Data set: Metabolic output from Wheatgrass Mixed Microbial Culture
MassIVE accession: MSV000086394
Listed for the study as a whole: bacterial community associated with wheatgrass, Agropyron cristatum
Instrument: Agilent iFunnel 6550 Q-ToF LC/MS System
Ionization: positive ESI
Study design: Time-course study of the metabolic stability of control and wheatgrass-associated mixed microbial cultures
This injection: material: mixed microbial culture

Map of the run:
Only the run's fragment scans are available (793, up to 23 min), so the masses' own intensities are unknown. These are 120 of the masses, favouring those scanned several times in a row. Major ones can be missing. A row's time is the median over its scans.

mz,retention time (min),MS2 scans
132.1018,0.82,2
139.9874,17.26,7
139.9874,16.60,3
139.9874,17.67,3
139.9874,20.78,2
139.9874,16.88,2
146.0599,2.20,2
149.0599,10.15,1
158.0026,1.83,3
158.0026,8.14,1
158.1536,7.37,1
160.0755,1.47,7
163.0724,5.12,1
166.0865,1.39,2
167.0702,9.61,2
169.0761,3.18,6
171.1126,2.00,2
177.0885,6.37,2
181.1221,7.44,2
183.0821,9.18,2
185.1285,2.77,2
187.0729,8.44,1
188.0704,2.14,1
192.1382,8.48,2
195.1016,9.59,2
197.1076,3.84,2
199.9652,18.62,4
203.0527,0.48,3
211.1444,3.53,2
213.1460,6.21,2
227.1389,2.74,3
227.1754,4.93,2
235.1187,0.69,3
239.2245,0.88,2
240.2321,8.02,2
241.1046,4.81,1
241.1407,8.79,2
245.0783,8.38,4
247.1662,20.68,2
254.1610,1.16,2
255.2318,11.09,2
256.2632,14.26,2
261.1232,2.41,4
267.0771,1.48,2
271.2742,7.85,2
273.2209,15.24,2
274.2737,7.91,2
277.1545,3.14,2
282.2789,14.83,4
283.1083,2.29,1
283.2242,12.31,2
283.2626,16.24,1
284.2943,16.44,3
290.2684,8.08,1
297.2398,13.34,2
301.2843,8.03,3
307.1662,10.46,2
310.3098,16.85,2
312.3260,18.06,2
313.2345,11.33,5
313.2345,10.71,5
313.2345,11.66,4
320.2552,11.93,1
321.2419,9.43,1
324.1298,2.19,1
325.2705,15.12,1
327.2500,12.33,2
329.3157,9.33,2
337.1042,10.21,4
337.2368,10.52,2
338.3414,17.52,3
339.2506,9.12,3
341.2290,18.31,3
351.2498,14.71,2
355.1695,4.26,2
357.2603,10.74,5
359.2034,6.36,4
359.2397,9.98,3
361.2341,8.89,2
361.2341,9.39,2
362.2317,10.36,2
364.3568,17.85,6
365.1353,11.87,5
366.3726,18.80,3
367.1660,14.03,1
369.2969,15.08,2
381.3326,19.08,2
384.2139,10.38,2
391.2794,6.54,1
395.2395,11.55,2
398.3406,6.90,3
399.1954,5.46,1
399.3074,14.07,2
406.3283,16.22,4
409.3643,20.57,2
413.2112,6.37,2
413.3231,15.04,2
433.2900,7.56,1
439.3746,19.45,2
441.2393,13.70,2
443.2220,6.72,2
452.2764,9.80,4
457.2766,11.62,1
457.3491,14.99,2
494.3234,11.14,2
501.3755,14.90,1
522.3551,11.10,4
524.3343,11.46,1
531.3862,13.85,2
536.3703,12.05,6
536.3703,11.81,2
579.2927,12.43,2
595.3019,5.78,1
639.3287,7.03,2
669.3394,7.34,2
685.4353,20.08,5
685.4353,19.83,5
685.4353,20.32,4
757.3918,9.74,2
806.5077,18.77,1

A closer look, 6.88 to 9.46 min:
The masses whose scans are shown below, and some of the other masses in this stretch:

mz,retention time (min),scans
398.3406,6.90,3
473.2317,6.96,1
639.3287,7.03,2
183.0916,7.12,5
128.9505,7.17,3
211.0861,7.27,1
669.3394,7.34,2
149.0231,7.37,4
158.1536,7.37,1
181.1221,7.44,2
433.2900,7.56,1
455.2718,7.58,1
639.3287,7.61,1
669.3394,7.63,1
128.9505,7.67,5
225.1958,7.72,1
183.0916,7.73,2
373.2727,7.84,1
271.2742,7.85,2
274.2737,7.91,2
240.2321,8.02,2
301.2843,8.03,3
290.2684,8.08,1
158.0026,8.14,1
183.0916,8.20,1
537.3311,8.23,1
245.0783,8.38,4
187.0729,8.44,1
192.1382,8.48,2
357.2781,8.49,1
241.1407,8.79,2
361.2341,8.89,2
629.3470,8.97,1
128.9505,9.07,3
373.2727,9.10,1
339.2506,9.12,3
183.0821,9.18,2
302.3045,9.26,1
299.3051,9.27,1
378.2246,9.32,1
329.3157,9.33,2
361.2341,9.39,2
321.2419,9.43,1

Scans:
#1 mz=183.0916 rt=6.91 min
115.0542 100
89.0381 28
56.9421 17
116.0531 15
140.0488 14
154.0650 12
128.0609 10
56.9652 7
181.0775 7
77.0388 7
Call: Ranked ion formulas (unconfirmed): C12H11N2+ 0.91. Top candidate: [M+H]+ of C12H10N2. If C12H11N2+: assigned product ions: 154.0650 C11H8N+, 140.0488 C10H6N+, 115.0542 C9H7+, 89.0381 C7H5+, 77.0388 C6H5+.

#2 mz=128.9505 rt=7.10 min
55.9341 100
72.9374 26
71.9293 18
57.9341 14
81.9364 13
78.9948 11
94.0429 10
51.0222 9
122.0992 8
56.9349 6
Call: Reads as inorganic or metal-containing ion.

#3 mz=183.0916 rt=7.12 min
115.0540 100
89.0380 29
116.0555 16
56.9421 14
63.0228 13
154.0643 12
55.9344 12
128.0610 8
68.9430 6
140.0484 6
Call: Best structure, with high confidence: Harman, Cc1nccc2c1[nH]c1ccccc12 (C12H10N2, [M+H]+). A better scan would help confirm this.
Fragment ions:
154.0643 C11H8N+ (loss of CH3N)
140.0484 C10H6N+ (loss of C2H5N)
115.0540 C9H7+ (loss of C3H4N2)
89.0380 C7H5+ (loss of C5H6N2)
63.0228 C5H3+ (loss of C7H8N2)
Ranked candidates for C12H10N2 [M+H]+:
Harman, Cc1nccc2c1[nH]c1ccccc12 93%
none of these 7%

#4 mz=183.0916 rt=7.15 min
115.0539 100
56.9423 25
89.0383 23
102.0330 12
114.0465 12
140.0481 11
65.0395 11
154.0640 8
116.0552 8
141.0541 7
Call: Best structure, with high confidence: Harman, Cc1nccc2c1[nH]c1ccccc12 (C12H10N2, [M+H]+). A better scan would help confirm this.
Fragment ions:
154.0640 C11H8N+ (loss of CH3N)
115.0539 C9H7+ (loss of C3H4N2)
114.0465 C9H6+•
102.0330 C7H4N+ (loss of C5H7N)
89.0383 C7H5+ (loss of C5H6N2)
65.0395 C5H5+ (loss of C7H6N2)
Ranked candidates for C12H10N2 [M+H]+:
Harman, Cc1nccc2c1[nH]c1ccccc12 93%
none of these 7%

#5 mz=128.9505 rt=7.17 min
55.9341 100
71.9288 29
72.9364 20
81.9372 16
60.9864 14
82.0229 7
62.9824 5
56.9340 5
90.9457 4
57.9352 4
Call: Reads as inorganic or metal-containing ion.

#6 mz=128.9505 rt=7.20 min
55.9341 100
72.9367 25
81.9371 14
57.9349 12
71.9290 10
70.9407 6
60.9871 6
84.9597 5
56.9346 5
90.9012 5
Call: Reads as inorganic or metal-containing ion.

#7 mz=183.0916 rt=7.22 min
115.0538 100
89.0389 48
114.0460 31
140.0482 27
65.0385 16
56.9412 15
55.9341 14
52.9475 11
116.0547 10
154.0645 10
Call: Likely Harman, Cc1nccc2c1[nH]c1ccccc12 (C12H10N2, [M+H]+). Class: Harmala alkaloids.
Fragment ions:
154.0645 C11H8N+ (loss of CH3N)
115.0538 C9H7+ (loss of C3H4N2)
114.0460 C9H6+•
89.0389 C7H5+ (loss of C5H6N2)
65.0385 C5H5+ (loss of C7H6N2)
Ranked candidates for C12H10N2 [M+H]+:
Harman, Cc1nccc2c1[nH]c1ccccc12 77%
none of these 23%

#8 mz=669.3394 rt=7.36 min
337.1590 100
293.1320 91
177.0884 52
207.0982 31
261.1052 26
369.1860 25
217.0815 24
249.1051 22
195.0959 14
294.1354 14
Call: Unassigned.

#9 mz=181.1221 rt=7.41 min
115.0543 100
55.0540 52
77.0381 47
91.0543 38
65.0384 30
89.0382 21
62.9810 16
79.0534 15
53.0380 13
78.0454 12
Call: C11H17O2+; most likely C11H16O2 as [M+H]+. No structure assigned.
Fragment ions:
115.0543 C9H7+
91.0543 C7H7+ (loss of C4H10O2)
89.0382 C7H5+
79.0534 C6H7+ (loss of C5H10O2)
78.0454 C6H6+•
77.0381 C6H5+ (loss of C5H12O2)
65.0384 C5H5+ (loss of C6H12O2)
55.0540 C4H7+ (loss of C7H10O2)
53.0380 C4H5+ (loss of C7H12O2)
Ranked candidates for C11H16O2 [M+H]+:
Dihydroactinidiolide, CC1(C)CCCC2(C)OC(=O)C=C12 8%
4-(4-methylpent-3-enyl)-2,3-dihydropyran-6-one, CC(C)=CCCC1=CC(=O)OCC1 5%
none of these 87%

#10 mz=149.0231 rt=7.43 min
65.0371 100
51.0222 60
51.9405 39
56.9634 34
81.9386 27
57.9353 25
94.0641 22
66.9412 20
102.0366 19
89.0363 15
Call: The ion is C8H5O3+. A better scan would help confirm this. Much of the strong signal is not assigned to this ion.

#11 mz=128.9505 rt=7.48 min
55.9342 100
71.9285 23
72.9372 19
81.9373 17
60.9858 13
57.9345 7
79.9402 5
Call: Reads as inorganic or metal-containing ion.

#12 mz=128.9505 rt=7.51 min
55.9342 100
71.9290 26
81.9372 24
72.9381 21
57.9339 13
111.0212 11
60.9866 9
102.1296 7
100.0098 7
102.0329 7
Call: Reads as inorganic or metal-containing ion.

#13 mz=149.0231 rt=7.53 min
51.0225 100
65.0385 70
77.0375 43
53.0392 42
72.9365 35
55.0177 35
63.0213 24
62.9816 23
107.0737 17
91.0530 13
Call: The ion is C8H5O3+.

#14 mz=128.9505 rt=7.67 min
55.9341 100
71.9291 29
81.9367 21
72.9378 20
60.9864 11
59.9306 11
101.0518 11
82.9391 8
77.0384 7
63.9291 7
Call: Reads as inorganic or metal-containing ion.

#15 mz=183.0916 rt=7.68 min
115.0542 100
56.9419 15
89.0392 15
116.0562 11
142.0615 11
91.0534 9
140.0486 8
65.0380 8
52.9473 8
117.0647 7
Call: C12H11N2+; most likely C12H10N2 as [M+H]+. No structure assigned.
Fragment ions:
140.0486 C10H6N+ (loss of C2H5N)
115.0542 C9H7+ (loss of C3H4N2)
91.0534 C7H7+ (loss of C5H4N2)
89.0392 C7H5+ (loss of C5H6N2)
65.0380 C5H5+ (loss of C7H6N2)
Ranked candidates for C12H10N2 [M+H]+:
Harman, Cc1nccc2c1[nH]c1ccccc12 48%
none of these 52%

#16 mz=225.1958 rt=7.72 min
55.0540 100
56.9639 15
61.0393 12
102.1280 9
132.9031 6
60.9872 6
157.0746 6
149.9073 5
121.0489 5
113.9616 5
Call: C13H25N2O+; most likely C13H24N2O as [M+H]+. No structure assigned.
Fragment ions:
102.1280 C6H16N+ (loss of C7H9NO)
55.0540 C4H7+ (loss of C9H18N2O)
Ranked candidates for C13H24N2O [M+H]+:
Dicyclohexylurea, O=C(NC1CCCCC1)NC1CCCCC1 35%
none of these 65%

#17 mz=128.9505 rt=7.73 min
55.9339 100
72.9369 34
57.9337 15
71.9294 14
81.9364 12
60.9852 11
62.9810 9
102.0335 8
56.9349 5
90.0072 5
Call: Reads as inorganic or metal-containing ion.

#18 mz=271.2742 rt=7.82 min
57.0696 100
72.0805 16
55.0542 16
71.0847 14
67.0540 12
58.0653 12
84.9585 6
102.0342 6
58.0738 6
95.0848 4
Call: C16H35N2O+; most likely C16H34N2O as [M+H]+. No structure assigned.
Fragment ions:
95.0848 C7H11+
72.0805 C4H10N+ (loss of C12H25NO)
71.0847 C5H11+
67.0540 C5H7+
58.0653 C3H8N+
57.0696 C4H9+
55.0542 C4H7+

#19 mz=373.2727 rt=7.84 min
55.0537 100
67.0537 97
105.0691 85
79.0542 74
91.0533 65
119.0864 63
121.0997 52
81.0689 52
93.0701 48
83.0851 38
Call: The ion is C24H37O3+.
Fragment ions:
105.0691 C8H9+
93.0701 C7H9+
91.0533 C7H7+
83.0851 C6H11+
81.0689 C6H9+
79.0542 C6H7+
67.0537 C5H7+
55.0537 C4H7+

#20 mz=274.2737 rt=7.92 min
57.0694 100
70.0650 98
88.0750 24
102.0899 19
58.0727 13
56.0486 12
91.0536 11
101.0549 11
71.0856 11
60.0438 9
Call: The ion is C16H36NO2+.
Fragment ions:
71.0856 C5H11+
57.0694 C4H9+

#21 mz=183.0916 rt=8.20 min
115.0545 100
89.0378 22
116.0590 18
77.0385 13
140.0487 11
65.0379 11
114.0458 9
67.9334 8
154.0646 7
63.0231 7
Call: The ion is C12H11N2+.
Fragment ions:
154.0646 C11H8N+ (loss of CH3N)
140.0487 C10H6N+ (loss of C2H5N)
115.0545 C9H7+ (loss of C3H4N2)
89.0378 C7H5+ (loss of C5H6N2)
77.0385 C6H5+ (loss of C6H6N2)
65.0379 C5H5+ (loss of C7H6N2)
63.0231 C5H3+ (loss of C7H8N2)

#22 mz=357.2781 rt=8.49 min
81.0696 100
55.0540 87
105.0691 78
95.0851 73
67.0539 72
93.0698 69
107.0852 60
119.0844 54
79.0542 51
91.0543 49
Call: Ion formula probably C24H37O2+.
Fragment ions:
107.0852 C8H11+
105.0691 C8H9+
95.0851 C7H11+
93.0698 C7H9+
91.0543 C7H7+
81.0696 C6H9+
79.0542 C6H7+
67.0539 C5H7+
55.0540 C4H7+

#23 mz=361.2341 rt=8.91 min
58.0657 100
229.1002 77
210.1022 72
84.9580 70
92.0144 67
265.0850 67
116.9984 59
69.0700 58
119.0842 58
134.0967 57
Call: By mass alone: 134.0967 C9H12N+, 69.0700 C5H9+, 58.0657 C3H8N+.

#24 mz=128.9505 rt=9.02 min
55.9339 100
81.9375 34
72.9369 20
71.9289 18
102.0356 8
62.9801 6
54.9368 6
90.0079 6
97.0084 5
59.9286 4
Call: Reads as inorganic or metal-containing ion.

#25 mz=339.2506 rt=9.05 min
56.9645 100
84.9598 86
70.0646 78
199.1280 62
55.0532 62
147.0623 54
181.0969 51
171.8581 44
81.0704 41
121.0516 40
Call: By mass alone: 81.0704 C6H9+, 70.0646 C4H8N+.

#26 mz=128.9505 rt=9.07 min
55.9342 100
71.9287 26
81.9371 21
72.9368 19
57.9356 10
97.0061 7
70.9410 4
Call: Reads as inorganic or metal-containing ion.

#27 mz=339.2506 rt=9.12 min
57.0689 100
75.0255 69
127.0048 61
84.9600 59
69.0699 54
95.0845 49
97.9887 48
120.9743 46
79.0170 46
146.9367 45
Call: By mass alone: 79.0170 C5H3O+, 69.0699 C5H9+.

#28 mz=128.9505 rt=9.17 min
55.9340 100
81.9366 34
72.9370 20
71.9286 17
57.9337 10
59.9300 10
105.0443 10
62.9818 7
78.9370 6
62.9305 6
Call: Reads as inorganic or metal-containing ion.

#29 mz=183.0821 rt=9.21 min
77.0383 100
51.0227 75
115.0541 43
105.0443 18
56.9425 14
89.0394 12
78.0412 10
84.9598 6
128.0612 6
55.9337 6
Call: C13H11O+; most likely C13H10O as [M+H]+. No structure assigned.
Fragment ions:
115.0541 C9H7+ (loss of C4H4O)
89.0394 C7H5+ (loss of C6H6O)
77.0383 C6H5+ (loss of C7H6O)
51.0227 C4H3+ (loss of C9H8O)
Ranked candidates for C13H10O [M+H]+:
Benzophenone, O=C(c1ccccc1)c1ccccc1 22%
none of these 78%

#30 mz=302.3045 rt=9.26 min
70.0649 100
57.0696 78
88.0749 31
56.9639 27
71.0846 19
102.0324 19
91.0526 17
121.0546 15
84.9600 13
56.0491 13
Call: The ion is C18H40NO2+.
Fragment ions:
88.0749 C4H10NO+
71.0846 C5H11+
70.0649 C4H8N+
57.0696 C4H9+
56.0491 C3H6N+
Ranked candidates:
2,2'-(Tetradecylimino)diethanol, CCCCCCCCCCCCCCN(CCO)CCO as [M+H]+ 11%
stearic acid, CCCCCCCCCCCCCCCCCC(=O)O as [M+NH4]+ 5%
none of these 84%

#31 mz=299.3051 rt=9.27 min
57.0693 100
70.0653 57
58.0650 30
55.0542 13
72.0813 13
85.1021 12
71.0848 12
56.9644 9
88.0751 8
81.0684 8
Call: The ion is C18H39N2O+.
Fragment ions:
88.0751 C4H10NO+
72.0813 C4H10N+
71.0848 C5H11+
70.0653 C4H8N+
58.0650 C3H8N+
57.0693 C4H9+
55.0542 C4H7+

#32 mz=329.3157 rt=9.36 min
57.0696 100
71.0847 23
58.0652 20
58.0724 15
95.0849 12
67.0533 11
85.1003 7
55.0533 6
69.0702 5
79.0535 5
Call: [M+H]+ of C19H40N2O2; a weak lead is N,N-dimethyl-3-(tetradecanoylamino)propan-1-amine oxide, CCCCCCCCCCCCCC(=O)NCCC[N+](C)(C)[O-] or something close to it.
Fragment ions:
95.0849 C7H11+
85.1003 C6H13+
79.0535 C6H7+
71.0847 C5H11+
69.0702 C5H9+
67.0533 C5H7+
58.0652 C3H8N+
57.0696 C4H9+
55.0533 C4H7+

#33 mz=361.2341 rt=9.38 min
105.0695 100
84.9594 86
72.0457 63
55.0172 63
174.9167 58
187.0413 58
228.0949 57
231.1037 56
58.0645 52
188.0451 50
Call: By mass alone: 105.0695 C8H9+, 58.0645 C3H8N+, 55.0172 C3H3O+.

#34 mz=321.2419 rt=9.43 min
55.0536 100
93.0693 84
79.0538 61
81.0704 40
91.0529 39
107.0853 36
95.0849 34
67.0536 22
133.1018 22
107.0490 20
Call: The ion is C20H33O3+.
Fragment ions:
133.1018 C10H13+ (loss of C10H20O3)
107.0853 C8H11+
107.0490 C7H7O+
95.0849 C7H11+
93.0693 C7H9+
81.0704 C6H9+
79.0538 C6H7+
67.0536 C5H7+
55.0536 C4H7+

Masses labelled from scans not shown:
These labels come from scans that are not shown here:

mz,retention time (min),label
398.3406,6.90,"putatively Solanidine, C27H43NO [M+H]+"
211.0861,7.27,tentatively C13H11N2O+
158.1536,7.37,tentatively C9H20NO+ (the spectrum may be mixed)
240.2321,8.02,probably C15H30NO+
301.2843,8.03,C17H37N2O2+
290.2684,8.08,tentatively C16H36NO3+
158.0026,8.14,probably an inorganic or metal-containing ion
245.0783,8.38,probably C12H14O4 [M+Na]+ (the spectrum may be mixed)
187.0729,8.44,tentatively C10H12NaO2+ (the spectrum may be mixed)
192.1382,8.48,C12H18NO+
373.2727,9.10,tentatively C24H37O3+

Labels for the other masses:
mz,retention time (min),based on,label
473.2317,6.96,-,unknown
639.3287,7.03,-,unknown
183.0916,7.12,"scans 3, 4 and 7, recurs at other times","likely Harman, C12H10N2 [M+H]+ (perhaps background, or a peak's tail)"
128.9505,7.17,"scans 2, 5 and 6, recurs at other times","probably an inorganic or metal-containing ion (perhaps background, or a peak's tail)"
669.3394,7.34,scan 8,unknown
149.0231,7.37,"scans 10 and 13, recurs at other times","probably C8H5O3+ (the spectrum may be mixed) (perhaps background, or a peak's tail)"
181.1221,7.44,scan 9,probably C11H16O2 [M+H]+
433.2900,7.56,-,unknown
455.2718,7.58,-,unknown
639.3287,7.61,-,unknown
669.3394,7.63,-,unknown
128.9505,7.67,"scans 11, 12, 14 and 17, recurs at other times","probably an inorganic or metal-containing ion (perhaps background, or a peak's tail)"
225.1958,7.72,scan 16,probably C13H24N2O [M+H]+
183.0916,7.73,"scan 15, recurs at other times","probably C12H10N2 [M+H]+ (perhaps background, or a peak's tail)"
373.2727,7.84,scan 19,C24H37O3+
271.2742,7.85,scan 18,probably C16H34N2O [M+H]+
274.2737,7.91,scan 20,C16H36NO2+
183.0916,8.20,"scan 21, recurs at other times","C12H11N2+ (perhaps background, or a peak's tail)"
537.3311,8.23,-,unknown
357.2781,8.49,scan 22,tentatively C24H37O2+
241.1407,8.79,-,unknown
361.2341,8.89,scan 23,unknown
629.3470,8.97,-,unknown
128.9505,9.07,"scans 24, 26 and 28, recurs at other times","probably an inorganic or metal-containing ion (perhaps background, or a peak's tail)"
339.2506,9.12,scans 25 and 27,unknown
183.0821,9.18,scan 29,probably C13H10O [M+H]+
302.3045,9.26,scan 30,C18H40NO2+
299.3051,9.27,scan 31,C18H39N2O+
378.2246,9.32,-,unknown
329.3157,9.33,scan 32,"tentatively N,N-dimethyl-3-(tetradecanoylamino)propan-1-amine oxide or an isomer, C19H40N2O2 [M+H]+, usually a lab contaminant"
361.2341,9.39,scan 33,unknown
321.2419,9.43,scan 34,C20H33O3+